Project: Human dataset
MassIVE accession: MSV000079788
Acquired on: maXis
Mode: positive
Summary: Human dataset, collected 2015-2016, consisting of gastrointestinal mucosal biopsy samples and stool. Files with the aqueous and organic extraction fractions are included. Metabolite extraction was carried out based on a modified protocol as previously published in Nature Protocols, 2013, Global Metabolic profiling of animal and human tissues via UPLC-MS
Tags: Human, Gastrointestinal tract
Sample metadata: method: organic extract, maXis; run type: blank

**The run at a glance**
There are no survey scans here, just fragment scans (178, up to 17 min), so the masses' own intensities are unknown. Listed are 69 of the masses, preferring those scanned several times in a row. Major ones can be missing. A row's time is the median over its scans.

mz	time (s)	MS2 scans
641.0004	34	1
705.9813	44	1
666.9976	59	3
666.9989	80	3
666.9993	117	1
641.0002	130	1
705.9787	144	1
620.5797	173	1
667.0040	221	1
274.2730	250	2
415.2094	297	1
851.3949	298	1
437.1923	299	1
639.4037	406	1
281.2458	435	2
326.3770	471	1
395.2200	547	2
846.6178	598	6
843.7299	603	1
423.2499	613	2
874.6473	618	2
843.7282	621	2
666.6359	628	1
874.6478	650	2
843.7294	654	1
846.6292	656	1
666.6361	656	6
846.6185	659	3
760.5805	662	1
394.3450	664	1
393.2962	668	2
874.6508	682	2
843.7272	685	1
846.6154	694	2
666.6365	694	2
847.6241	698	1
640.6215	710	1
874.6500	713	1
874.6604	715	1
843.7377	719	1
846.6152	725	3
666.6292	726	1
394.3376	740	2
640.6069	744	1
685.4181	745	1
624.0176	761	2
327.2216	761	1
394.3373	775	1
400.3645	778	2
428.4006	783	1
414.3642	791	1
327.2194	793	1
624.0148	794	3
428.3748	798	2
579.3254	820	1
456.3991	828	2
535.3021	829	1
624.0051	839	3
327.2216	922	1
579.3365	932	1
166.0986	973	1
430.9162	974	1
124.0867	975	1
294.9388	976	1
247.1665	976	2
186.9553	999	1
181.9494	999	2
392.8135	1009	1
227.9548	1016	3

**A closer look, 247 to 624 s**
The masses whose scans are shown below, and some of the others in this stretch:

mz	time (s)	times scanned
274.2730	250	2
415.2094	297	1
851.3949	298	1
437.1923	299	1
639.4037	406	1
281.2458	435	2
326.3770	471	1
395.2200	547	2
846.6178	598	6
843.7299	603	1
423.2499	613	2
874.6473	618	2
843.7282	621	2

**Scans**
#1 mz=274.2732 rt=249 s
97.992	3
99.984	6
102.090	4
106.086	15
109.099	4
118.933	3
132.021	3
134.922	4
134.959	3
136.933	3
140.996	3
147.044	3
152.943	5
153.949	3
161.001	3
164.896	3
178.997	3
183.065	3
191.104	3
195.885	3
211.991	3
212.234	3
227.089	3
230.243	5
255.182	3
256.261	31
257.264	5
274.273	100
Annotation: The ion is C16H36NO2+. Estimated probability 0.94.
Peak formulas, by exact mass:
- m/z 102.090 C5H12NO+ (loss of C11H24O)
- m/z 106.086 C4H12NO2+ (loss of C12H24)
- m/z 256.261 C16H34NO+ (loss of H2O)
- m/z 274.273 C16H36NO2+ (precursor)
Possible structures (probability):
- Palmitic acid, CCCCCCCCCCCCCCCC(=O)O as [M+NH4]+ (0.21)
- Lauryldiethanolamine, CCCCCCCCCCCCN(CCO)CCO as [M+H]+ (0.06)
- something else (0.73)

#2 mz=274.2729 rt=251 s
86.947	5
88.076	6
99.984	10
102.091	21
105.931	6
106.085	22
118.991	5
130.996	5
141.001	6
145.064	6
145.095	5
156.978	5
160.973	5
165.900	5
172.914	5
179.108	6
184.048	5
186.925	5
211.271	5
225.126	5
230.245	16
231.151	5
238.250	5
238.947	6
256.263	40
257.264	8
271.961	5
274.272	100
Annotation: The ion is C16H36NO2+.

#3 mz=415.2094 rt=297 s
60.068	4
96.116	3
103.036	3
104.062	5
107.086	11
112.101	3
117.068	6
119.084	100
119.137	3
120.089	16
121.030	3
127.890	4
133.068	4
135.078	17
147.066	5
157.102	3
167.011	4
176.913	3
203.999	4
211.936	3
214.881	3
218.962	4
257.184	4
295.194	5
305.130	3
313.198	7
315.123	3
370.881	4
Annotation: Ion C24H31O6+, likely [M+H]+ of C24H30O6; structure open. A better scan would help confirm this. Estimated probability 0.77.
Peak formulas, by exact mass:
- m/z 107.086 C8H11+
- m/z 119.084 C9H11+
- m/z 147.066 C6H11O4+

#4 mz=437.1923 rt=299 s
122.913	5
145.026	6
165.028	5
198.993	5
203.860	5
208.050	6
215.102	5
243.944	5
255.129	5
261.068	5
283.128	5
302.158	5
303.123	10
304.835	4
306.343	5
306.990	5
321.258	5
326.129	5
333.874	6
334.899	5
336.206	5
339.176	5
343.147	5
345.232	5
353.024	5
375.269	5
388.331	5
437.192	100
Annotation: Elutes with scan 3, and together they fit one molecule, C24H30O6, as [M+H]+ there and [M+Na]+ here. The ion is then C24H30NaO6+.

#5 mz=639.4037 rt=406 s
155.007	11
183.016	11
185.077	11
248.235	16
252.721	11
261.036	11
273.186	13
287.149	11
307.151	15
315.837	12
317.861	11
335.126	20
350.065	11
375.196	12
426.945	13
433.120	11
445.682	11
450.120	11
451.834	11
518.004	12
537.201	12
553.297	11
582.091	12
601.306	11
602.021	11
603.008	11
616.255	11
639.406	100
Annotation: Tentative composition C33H60NaO10+. A better scan would help confirm this. Some main peaks are unassigned, so the spectrum may be mixed.

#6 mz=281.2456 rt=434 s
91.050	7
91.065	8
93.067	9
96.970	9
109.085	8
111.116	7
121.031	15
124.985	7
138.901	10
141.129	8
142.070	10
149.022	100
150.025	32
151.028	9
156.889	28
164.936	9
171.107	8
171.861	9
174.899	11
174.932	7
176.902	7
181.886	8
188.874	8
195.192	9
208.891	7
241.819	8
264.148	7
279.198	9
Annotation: Tentative composition C18H33O2+. A better scan would help confirm this. Some main peaks are unassigned, so the spectrum may be mixed.

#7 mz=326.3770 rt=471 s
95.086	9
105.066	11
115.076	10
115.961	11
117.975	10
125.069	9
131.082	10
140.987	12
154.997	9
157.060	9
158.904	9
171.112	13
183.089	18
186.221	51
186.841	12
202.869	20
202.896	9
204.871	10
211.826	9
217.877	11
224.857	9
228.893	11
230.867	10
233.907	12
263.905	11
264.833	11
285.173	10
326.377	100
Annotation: Tentative composition C22H48N+. Some main peaks are unassigned, so the spectrum may be mixed.

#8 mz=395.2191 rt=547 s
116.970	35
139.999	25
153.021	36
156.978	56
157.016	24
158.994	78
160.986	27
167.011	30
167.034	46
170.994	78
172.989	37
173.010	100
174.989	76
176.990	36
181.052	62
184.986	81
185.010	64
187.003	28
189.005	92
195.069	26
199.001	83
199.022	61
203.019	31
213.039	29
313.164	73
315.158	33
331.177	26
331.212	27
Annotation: Reads as metal adduct ion. A better scan would help confirm this. Estimated probability 0.57.

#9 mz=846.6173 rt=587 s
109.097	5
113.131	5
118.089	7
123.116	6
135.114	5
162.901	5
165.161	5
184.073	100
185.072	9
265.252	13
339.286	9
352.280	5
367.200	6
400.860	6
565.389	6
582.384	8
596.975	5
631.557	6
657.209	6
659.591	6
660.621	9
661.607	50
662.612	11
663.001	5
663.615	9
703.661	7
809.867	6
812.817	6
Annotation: [M+H]+ of PS 40:1, C46H88NO10P (rule-based lipid annotation).
Peak formulas, by exact mass:
- m/z 123.116 C9H15+
- m/z 265.252 C18H33O+
- m/z 339.286 C21H39O3+
- m/z 367.200 C20H32O4P+

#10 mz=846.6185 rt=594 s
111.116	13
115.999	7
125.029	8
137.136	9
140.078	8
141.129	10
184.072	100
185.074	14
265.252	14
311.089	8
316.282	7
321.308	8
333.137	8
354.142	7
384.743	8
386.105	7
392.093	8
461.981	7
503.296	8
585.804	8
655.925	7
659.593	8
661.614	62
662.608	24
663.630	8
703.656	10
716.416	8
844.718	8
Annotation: Fragments are those of a phosphatidylserine. Mass fits PS 40:1, C46H88NO10P, as [M+H]+.
Peak formulas, by exact mass:
- m/z 111.116 C8H15+
- m/z 115.999 C3H2NO4+
- m/z 265.252 C18H33O+
- m/z 316.282 C18H38NO3+
- m/z 503.296 C22H48O10P+
- m/z 659.593 C43H79O4+ (loss of C3H10NO6P)
- m/z 661.614 C43H81O4+ (loss of C3H8NO6P)
- m/z 662.608 C42H80NO4+ (loss of C4H9O6P)
- m/z 663.630 C43H83O4+ (loss of C3H6NO6P)

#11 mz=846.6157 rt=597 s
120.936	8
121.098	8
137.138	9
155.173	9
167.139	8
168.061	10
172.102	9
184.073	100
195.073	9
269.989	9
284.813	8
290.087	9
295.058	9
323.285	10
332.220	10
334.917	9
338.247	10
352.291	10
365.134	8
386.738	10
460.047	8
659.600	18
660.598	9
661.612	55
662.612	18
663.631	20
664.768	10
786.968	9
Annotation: Lipid: PS 40:1 (C46H88NO10P, [M+H]+).
Peak formulas, by exact mass:
- m/z 332.220 C20H30NO3+
- m/z 659.600 C43H79O4+ (loss of C3H10NO6P)
- m/z 660.598 C39H83NO4P+ (loss of C7H6O6)
- m/z 661.612 C43H81O4+ (loss of C3H8NO6P)
- m/z 663.631 C43H83O4+ (loss of C3H6NO6P)

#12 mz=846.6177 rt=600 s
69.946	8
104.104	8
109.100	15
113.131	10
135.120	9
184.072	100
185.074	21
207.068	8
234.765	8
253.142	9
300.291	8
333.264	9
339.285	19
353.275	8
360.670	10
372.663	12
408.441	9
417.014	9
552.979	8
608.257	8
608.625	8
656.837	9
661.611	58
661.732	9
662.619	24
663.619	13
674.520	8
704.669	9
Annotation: Lipid: PS 40:1 (C46H88NO10P, [M+H]+).
Peak formulas, by exact mass:
- m/z 109.100 C8H13+
- m/z 253.142 C14H21O4+
- m/z 300.291 C18H38NO2+
- m/z 333.264 C18H37O5+
- m/z 661.611 C43H81O4+ (loss of C3H8NO6P)
- m/z 662.619 C39H85NO4P+ (loss of C7H4O6)

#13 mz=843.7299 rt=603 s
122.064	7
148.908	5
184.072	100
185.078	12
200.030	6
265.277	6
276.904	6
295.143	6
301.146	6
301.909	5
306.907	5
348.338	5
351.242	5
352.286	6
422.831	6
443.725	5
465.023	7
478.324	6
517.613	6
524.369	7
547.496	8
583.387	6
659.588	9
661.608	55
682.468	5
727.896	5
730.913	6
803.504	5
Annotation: sphingomyelin; SM 44:1;O2; C49H99N2O6P; [M+H]+.
Peak formulas, by exact mass:
- m/z 184.072 C5H15NO4P+
- m/z 200.030 C4H11NO6P+
- m/z 478.324 C24H49NO6P+

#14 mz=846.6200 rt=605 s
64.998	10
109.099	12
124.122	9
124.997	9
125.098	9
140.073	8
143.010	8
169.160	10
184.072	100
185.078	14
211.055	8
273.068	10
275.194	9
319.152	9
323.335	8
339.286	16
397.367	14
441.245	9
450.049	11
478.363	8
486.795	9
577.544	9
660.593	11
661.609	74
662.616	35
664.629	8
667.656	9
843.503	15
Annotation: PS 40:1, C46H88NO10P, [M+H]+; phosphatidylserine by its class-specific fragments.
Peak formulas, by exact mass:
- m/z 143.010 C2H8O5P+
- m/z 339.286 C21H39O3+
- m/z 397.367 C25H49O3+
- m/z 478.363 C25H53NO5P+
- m/z 660.593 C42H78NO4+ (loss of C4H11O6P)
- m/z 661.609 C43H81O4+ (loss of C3H8NO6P)
- m/z 662.616 C39H85NO4P+ (loss of C7H4O6)
- m/z 667.656 C43H87O4+ (loss of C3H2NO6P)

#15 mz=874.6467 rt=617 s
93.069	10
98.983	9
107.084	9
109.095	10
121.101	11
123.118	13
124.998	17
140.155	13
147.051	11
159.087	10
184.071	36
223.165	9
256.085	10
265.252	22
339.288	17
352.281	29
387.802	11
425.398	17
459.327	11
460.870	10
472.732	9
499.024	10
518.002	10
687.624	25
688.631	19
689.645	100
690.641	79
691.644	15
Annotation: Lipid: PS 42:1 (C48H92NO10P, [M+H]+). Sum composition; the individual chains are not resolved.
Peak formulas, by exact mass:
- m/z 93.069 C7H9+
- m/z 98.983 H4O4P+
- m/z 107.084 C8H11+
- m/z 121.101 C9H13+
- m/z 265.252 C18H33O+
- m/z 339.288 C21H39O3+
- m/z 352.281 C21H38NO3+
- m/z 425.398 C27H53O3+
- m/z 687.624 C45H83O4+ (loss of C3H10NO6P)
- m/z 688.631 C41H87NO4P+ (loss of C7H6O6)
- m/z 689.645 C45H85O4+ (loss of C3H8NO6P)

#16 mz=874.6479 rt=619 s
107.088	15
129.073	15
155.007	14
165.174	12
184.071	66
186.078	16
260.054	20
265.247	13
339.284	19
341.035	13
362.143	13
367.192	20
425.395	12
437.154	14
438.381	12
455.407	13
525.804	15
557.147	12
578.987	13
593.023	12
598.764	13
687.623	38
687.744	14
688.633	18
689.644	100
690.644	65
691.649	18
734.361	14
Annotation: Lipid: PS 42:1 (C48H92NO10P, [M+H]+).
Peak formulas, by exact mass:
- m/z 425.395 C27H53O3+
- m/z 455.407 C28H55O4+
- m/z 688.633 C41H87NO4P+ (loss of C7H6O6)
- m/z 689.644 C45H85O4+ (loss of C3H8NO6P)

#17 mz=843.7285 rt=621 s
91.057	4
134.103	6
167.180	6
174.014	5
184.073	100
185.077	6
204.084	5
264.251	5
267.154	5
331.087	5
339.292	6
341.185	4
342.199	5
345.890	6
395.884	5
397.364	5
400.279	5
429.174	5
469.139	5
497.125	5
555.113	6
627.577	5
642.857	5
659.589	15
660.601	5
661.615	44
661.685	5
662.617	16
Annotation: Fragments are those of a sphingomyelin. Mass fits SM 44:1;O2, C49H99N2O6P, as [M+H]+.
Peak formulas, by exact mass:
- m/z 184.073 C5H15NO4P+
- m/z 397.364 C25H49O3+
- m/z 400.279 C18H43NO6P+
- m/z 660.601 C39H83NO4P+ (loss of C10H17NO2)
- m/z 661.685 C45H89O2+ (loss of C4H11N2O4P)

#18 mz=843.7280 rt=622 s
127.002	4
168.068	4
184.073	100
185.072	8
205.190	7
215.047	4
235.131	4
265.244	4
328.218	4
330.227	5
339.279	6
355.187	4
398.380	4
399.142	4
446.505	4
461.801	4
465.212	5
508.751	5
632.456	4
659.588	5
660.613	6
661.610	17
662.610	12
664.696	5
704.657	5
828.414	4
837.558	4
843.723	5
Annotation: sphingomyelin; SM 44:1;O2; C49H99N2O6P; [M+H]+. Sum composition; the individual chains are not resolved.
Peak formulas, by exact mass:
- m/z 184.073 C5H15NO4P+
- m/z 205.190 C10H25N2O2+
- m/z 235.131 C14H19O3+
- m/z 398.380 C28H48N+
- m/z 664.696 C44H90NO2+ (loss of C5H10NO4P)
- m/z 843.723 C49H100N2O6P+ (precursor)

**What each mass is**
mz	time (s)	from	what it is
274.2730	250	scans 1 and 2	C16H36NO2+
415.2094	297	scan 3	probably C24H30O6 [M+H]+
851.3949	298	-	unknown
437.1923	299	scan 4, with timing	probably [M+Na]+ of the molecule that gives 415.2094 (C24H30O6)
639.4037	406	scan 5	tentatively C33H60NaO10+ (the spectrum may be mixed)
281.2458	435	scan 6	tentatively C18H33O2+ (the spectrum may be mixed)
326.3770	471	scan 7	tentatively C22H48N+ (the spectrum may be mixed)
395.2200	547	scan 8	probably a metal adduct ion
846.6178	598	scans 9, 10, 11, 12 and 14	PS 40:1, C46H88NO10P [M+H]+
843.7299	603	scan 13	SM 44:1;O2, C49H99N2O6P [M+H]+
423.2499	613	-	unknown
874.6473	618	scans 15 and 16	PS 42:1, C48H92NO10P [M+H]+
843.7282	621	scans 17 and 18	SM 44:1;O2, C49H99N2O6P [M+H]+

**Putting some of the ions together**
- At 297 s, 2 masses probably come from one molecule, C24H30O6: 415.2094 [M+H]+ and 437.1923 [M+Na]+.